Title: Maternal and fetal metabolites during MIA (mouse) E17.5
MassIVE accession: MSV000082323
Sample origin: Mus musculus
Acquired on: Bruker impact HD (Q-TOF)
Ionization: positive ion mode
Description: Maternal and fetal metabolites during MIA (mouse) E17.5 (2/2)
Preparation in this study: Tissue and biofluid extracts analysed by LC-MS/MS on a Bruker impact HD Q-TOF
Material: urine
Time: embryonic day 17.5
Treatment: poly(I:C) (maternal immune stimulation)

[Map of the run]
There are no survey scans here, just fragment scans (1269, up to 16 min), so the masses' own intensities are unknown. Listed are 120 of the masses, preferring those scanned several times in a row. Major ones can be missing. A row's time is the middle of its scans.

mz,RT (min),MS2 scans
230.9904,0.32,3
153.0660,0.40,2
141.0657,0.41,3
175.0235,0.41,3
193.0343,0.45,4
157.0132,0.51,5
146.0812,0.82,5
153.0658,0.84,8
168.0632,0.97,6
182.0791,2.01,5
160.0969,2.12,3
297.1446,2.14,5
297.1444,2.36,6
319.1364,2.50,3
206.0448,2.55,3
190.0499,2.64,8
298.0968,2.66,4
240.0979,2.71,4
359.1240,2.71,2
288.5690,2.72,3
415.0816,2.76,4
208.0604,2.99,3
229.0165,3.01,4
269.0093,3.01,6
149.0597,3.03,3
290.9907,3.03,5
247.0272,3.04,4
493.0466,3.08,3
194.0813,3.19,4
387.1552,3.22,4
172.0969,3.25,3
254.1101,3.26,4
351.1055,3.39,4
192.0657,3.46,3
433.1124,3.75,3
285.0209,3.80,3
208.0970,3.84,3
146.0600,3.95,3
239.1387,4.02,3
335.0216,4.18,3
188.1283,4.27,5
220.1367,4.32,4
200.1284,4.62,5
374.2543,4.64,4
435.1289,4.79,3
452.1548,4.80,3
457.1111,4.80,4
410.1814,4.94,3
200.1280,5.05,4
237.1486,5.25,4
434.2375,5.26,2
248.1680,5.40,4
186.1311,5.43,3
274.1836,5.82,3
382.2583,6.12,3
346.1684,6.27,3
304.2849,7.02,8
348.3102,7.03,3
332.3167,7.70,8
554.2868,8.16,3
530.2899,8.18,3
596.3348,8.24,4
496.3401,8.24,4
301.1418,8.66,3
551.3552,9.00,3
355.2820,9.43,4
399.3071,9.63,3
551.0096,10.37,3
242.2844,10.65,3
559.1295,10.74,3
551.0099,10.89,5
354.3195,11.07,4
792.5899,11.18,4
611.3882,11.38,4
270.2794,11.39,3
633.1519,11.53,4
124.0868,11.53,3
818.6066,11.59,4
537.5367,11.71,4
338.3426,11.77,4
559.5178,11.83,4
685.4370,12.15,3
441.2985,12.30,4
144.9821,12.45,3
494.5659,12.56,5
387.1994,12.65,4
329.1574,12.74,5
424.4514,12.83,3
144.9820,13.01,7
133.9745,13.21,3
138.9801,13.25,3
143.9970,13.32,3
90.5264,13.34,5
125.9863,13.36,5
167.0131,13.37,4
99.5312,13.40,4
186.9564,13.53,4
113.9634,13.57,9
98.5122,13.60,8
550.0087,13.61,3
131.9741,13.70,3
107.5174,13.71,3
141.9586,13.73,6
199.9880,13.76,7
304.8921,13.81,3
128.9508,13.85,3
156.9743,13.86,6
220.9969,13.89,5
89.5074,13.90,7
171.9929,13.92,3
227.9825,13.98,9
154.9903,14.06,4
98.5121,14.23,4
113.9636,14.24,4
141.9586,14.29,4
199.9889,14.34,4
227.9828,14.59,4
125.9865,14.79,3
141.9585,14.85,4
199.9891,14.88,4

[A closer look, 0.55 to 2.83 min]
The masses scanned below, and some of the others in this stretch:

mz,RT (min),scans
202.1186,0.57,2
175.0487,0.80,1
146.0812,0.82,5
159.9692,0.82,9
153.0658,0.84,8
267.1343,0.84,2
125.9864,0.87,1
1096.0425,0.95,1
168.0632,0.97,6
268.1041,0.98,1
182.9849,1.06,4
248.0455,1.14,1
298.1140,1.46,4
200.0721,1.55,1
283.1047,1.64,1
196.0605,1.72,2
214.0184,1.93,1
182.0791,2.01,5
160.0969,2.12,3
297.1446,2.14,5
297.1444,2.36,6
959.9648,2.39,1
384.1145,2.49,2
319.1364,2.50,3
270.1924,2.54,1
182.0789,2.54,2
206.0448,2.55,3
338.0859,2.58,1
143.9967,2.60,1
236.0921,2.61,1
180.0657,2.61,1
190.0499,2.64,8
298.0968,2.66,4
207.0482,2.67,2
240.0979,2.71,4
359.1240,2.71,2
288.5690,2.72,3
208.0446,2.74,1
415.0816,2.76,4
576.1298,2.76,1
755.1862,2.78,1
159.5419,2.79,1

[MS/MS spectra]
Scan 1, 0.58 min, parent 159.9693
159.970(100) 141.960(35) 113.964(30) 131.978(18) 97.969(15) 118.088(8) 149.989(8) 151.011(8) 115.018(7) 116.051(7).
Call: Tentative composition C4H2NO4S+. A better scan would help confirm this.

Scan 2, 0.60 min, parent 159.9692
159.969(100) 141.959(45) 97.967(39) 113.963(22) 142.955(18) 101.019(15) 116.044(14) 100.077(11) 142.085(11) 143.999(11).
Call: Tentative composition C4H2NO4S+. A better scan would help confirm this.

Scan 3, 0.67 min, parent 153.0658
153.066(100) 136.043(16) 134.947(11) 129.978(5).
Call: The ion is C7H9N2O2+.

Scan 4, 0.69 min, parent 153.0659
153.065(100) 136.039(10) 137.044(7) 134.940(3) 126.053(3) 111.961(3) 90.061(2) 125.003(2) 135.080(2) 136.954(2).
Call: Tentatively N1-Methyl-4-pyridone-3-carboxamide, Cn1ccc(=O)c(C(N)=O)c1 (C7H8N2O2, [M+H]+).

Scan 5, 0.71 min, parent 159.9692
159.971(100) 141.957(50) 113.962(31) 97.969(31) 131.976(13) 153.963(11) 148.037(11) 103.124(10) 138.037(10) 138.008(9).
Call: Likely inorganic or metal-containing ion.

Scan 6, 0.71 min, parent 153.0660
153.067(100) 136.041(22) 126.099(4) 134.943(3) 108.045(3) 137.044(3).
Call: The ion is C7H9N2O2+. A better scan would help confirm this.

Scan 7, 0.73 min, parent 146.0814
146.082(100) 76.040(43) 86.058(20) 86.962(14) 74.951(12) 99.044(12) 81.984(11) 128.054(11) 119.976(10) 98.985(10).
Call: Likely formula C6H11NO3 ([M+H]+, ion C6H12NO3+).

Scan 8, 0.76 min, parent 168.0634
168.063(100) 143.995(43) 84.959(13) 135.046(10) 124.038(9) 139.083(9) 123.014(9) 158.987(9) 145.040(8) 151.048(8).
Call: The ion is C6H11NNaO3+. This ion alone may not settle the call.

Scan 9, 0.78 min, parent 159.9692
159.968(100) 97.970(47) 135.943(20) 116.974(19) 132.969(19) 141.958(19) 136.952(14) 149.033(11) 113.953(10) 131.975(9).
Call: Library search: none. No confident formula. Mass differences fit H2O to 141.958, CO to 131.975.

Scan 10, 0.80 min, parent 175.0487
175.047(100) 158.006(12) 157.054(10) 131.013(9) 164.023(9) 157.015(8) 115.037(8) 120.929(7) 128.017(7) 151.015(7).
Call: Comes out with scan 4, and the two masses fit one molecule, C7H8N2O2, as [M+H]+ there and [M+Na]+ here. So this ion is probably C7H8N2NaO2+.

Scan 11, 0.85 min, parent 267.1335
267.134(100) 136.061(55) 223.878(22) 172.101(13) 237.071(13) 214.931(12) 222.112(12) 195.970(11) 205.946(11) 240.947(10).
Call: Tentative composition C13H19N2O4+. A better scan would help confirm this.

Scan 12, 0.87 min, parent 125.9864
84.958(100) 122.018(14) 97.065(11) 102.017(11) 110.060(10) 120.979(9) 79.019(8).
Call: Reads as calcium adduct ion (CaC3H4NO2+). A better scan would help confirm this.

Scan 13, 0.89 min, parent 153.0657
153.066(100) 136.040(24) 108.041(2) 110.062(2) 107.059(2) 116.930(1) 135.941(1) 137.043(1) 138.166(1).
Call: Likely formula C7H8N2O2 ([M+H]+, ion C7H9N2O2+). A better scan would help confirm this.
Possible structures for C7H8N2O2 [M+H]+ (probability):
- N1-Methyl-4-pyridone-3-carboxamide, Cn1ccc(=O)c(C(N)=O)c1, p=0.16
- N1-Methyl-2-pyridone-5-carboxamide, Cn1cc(C(N)=O)ccc1=O, p=0.03
- not listed, p=0.81
Peak formulas, by exact mass:
- 153.066 C7H9N2O2+ precursor
- 136.040 C7H6NO2+ (NH3 lost)
- 107.059 C6H7N2+ (CH2O2 lost)

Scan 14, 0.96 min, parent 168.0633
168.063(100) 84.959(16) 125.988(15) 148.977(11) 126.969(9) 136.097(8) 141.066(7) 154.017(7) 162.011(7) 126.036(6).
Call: The ion is C6H11NNaO3+. This ion alone may not settle the call.

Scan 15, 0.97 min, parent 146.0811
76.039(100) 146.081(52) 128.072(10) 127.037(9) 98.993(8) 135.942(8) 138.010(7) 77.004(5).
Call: Likely formula C6H11NO3 ([M+H]+, ion C6H12NO3+).
Possible structures for C6H11NO3 [M+H]+ (probability):
- N-butyrylglycine, CCCC(=O)NCC(=O)O, p=0.14
- N-Isobutyrylglycine, CC(C)C(=O)NCC(=O)O, p=0.07
- not listed, p=0.79
Peak formulas, by exact mass:
- 146.081 C6H12NO3+ precursor
- 128.072 C6H10NO2+ (H2O lost)
- 76.039 C2H6NO2+ (C4H6O lost)

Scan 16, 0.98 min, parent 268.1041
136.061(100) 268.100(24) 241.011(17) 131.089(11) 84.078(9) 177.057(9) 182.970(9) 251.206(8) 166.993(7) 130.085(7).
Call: Tentative composition C10H14N5O4+.

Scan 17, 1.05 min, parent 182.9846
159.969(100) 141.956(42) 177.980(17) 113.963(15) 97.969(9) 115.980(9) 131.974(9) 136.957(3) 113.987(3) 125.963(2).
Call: Likely inorganic or metal-containing ion.

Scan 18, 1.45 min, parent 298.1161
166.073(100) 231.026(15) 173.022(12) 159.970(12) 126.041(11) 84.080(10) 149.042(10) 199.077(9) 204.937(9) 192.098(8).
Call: The ion is C11H16N5O5+. Likely class: Purine nucleosides.
Peak formulas, by exact mass:
- 166.073 C6H8N5O+ (C5H8O4 lost)
- 84.080 C5H10N+

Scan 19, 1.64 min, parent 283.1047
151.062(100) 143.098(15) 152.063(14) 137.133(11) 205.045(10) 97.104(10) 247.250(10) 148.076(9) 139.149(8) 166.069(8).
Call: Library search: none. No confident formula. Mass differences fit C5H8O4 to 151.062.

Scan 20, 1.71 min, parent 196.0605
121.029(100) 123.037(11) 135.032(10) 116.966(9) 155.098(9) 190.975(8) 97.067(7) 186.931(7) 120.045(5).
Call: The ion is C9H10NO4+.
Peak formulas, by exact mass:
- 121.029 C7H5O2+ (C2H5NO2 lost)
- 120.045 C7H6NO+ (C2H4O3 lost)

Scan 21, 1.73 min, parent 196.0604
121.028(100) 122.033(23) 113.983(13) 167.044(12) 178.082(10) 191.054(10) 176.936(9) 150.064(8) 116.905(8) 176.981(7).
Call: Likely formula C9H9NO4 ([M+H]+, ion C9H10NO4+). A better scan would help confirm this.
Possible structures for C9H9NO4 [M+H]+ (probability):
- salamidacetic acid, NC(=O)c1ccccc1OCC(=O)O, p=0.39
- 4-Hydroxyhippuric acid, O=C(O)CNC(=O)c1ccc(O)cc1, p=0.05
- not listed, p=0.56
Peak formulas, by exact mass:
- 121.028 C7H5O2+ (C2H5NO2 lost)
- 113.983 C3NO4+ (C6H10 lost)

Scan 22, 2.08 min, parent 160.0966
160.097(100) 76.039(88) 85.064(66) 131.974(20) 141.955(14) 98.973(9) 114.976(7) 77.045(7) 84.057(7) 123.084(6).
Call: Likely formula C7H13NO3 ([M+H]+, ion C7H14NO3+). Likely class: Carboxylic acids and derivatives.
Possible structures for C7H13NO3 [M+H]+ (probability):
- Gly-C5:0, CCCCC(=O)NCC(=O)O, p=0.07
- Isovalerylglycine, CC(C)CC(=O)NCC(=O)O, p=0.07
- not listed, p=0.86
Peak formulas, by exact mass:
- 160.097 C7H14NO3+ precursor
- 85.064 C5H9O+ (C2H5NO2 lost)
- 76.039 C2H6NO2+ (C5H8O lost)

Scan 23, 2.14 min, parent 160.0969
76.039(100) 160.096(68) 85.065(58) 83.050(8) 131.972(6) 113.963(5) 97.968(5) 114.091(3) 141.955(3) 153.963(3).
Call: Likely formula C7H13NO3 ([M+H]+, ion C7H14NO3+). Likely class: Carboxylic acids and derivatives.
Possible structures for C7H13NO3 [M+H]+ (probability):
- Gly-C5:0, CCCCC(=O)NCC(=O)O, p=0.07
- Isovalerylglycine, CC(C)CC(=O)NCC(=O)O, p=0.07
- not listed, p=0.86
Peak formulas, by exact mass:
- 160.096 C7H14NO3+ precursor
- 85.065 C5H9O+ (C2H5NO2 lost)
- 83.050 C5H7O+ (C2H7NO2 lost)
- 76.039 C2H6NO2+ (C5H8O lost)

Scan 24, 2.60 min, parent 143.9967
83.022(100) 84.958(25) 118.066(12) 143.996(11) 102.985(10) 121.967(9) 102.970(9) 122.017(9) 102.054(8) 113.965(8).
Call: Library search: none. No confident formula.

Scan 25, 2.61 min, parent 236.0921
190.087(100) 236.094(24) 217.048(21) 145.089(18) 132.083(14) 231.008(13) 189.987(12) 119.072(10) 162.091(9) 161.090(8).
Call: Likely formula C12H13NO4 ([M+H]+, ion C12H14NO4+).
Peak formulas, by exact mass:
- 236.094 C12H14NO4+ precursor
- 190.087 C11H12NO2+ (CH2O2 lost)
- 162.091 C10H12NO+ (C2H2O3 lost)

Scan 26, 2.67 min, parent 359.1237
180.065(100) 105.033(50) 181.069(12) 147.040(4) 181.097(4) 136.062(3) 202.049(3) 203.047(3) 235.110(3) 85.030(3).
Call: The ion is C18H19N2O6+. Likely class: Benzene and substituted derivatives.
Peak formulas, by exact mass:
- 180.065 C9H10NO3+ (C9H9NO3 lost)
- 105.033 C7H5O+

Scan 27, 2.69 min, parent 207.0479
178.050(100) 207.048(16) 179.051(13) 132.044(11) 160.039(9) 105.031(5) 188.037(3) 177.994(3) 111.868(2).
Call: Likely formula C10H7NO4 ([M+H]+, ion C10H8NO4+). The selected precursor is its M+1 isotope peak.

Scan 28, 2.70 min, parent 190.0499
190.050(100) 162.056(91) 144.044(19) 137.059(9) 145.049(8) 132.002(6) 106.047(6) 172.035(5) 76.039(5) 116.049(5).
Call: [M+H]+ of C10H7NO3, probably Kynurenic acid, O=C(O)c1cc(=O)c2ccccc2[nH]1. Likely class: Quinolines and derivatives. A better scan would help confirm this.
Possible structures for C10H7NO3 [M+H]+ (probability):
- Kynurenic acid, O=C(O)c1cc(=O)c2ccccc2[nH]1, p=0.74
- 8-hydroxy-2-quinolinecarboxylic acid, O=C(O)c1ccc2cccc(O)c2n1, p=0.05
- not listed, p=0.21
Peak formulas, by exact mass:
- 190.050 C10H8NO3+ precursor
- 162.056 C9H8NO2+ (CO lost)
- 144.044 C9H6NO+ (CH2O2 lost)
- 116.049 C8H6N+ (C2H2O3 lost)

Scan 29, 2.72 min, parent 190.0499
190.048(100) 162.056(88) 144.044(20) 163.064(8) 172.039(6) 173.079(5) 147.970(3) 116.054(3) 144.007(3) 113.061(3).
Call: Tentatively Kynurenic acid, O=C(O)c1cc(=O)c2ccccc2[nH]1 (C10H7NO3, [M+H]+). Likely class: Quinolines and derivatives.
Possible structures for C10H7NO3 [M+H]+ (probability):
- Kynurenic acid, O=C(O)c1cc(=O)c2ccccc2[nH]1, p=0.66
- 8-hydroxy-2-quinolinecarboxylic acid, O=C(O)c1ccc2cccc(O)c2n1, p=0.05
- not listed, p=0.29
Peak formulas, by exact mass:
- 190.048 C10H8NO3+ precursor
- 172.039 C10H6NO2+ (H2O lost)
- 162.056 C9H8NO2+ (CO lost)
- 144.044 C9H6NO+ (CH2O2 lost)

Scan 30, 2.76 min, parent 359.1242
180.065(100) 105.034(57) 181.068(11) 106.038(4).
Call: The ion is C18H19N2O6+. Likely class: Benzene and substituted derivatives.
Peak formulas, by exact mass:
- 180.065 C9H10NO3+ (C9H9NO3 lost)
- 105.034 C7H5O+

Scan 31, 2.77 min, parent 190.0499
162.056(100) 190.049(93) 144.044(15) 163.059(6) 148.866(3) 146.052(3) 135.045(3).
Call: Tentatively Kynurenic acid, O=C(O)c1cc(=O)c2ccccc2[nH]1 (C10H7NO3, [M+H]+). Likely class: Quinolines and derivatives.
Possible structures for C10H7NO3 [M+H]+ (probability):
- Kynurenic acid, O=C(O)c1cc(=O)c2ccccc2[nH]1, p=0.68
- 8-hydroxy-2-quinolinecarboxylic acid, O=C(O)c1ccc2cccc(O)c2n1, p=0.05
- not listed, p=0.27
Peak formulas, by exact mass:
- 190.049 C10H8NO3+ precursor
- 162.056 C9H8NO2+ (CO lost)
- 144.044 C9H6NO+ (CH2O2 lost)

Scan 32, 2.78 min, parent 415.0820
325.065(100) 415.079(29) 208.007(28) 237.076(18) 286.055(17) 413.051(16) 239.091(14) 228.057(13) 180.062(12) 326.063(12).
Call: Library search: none. Ranked ion formulas (unconfirmed): C16H19N2O9S+, score 0.20.

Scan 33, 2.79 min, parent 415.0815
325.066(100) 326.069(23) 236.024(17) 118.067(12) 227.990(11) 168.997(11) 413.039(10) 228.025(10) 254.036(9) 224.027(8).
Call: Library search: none. Ranked ion formulas (unconfirmed): C16H19N2O9S+, score 0.21.

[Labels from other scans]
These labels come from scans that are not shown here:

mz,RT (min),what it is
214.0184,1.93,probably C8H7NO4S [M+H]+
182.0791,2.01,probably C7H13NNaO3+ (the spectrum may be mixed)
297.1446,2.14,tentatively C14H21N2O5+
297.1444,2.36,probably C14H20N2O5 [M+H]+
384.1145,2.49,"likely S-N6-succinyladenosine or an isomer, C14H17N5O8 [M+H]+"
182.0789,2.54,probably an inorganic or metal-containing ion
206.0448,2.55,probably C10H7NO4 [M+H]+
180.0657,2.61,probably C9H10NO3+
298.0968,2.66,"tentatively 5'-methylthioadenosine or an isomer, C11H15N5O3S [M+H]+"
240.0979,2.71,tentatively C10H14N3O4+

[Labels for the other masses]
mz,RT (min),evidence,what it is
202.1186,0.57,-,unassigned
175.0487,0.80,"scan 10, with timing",probably [M+Na]+ of the molecule that gives 153.0658 (tentatively N1-Methyl-4-pyridone-3-carboxamide)
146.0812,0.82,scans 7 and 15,probably C6H11NO3 [M+H]+
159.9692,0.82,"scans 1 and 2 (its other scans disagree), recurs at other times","tentatively C4H2NO4S+ (perhaps background, or a peak's tail)"
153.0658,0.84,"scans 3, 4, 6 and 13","tentatively N1-Methyl-4-pyridone-3-carboxamide, C7H8N2O2 [M+H]+"
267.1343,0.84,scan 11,tentatively C13H19N2O4+
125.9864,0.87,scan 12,probably a calcium adduct ion
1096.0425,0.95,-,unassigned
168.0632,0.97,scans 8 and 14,probably C6H11NNaO3+
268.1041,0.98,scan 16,tentatively C10H14N5O4+
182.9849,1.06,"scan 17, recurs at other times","probably an inorganic or metal-containing ion (perhaps background, or a peak's tail)"
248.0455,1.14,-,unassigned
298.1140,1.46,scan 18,C11H16N5O5+
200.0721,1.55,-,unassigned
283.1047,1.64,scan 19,unassigned
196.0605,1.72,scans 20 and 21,probably C9H9NO4 [M+H]+
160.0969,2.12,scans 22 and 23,probably C7H13NO3 [M+H]+
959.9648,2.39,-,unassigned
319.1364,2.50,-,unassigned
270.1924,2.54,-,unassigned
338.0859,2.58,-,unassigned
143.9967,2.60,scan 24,unassigned
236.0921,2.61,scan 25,probably C12H13NO4 [M+H]+
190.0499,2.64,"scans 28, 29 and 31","likely Kynurenic acid, C10H7NO3 [M+H]+"
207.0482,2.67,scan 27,perhaps an isotope peak of C10H8NO4+
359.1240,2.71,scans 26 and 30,C18H19N2O6+
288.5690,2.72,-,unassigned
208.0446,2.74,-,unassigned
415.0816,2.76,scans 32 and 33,unassigned
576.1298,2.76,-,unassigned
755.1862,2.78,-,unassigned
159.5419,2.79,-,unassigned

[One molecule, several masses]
- At 0.84 min, 2 masses probably come from one molecule, tentatively N1-Methyl-4-pyridone-3-carboxamide (C7H8N2O2): 153.0658 [M+H]+ and 175.0487 [M+Na]+.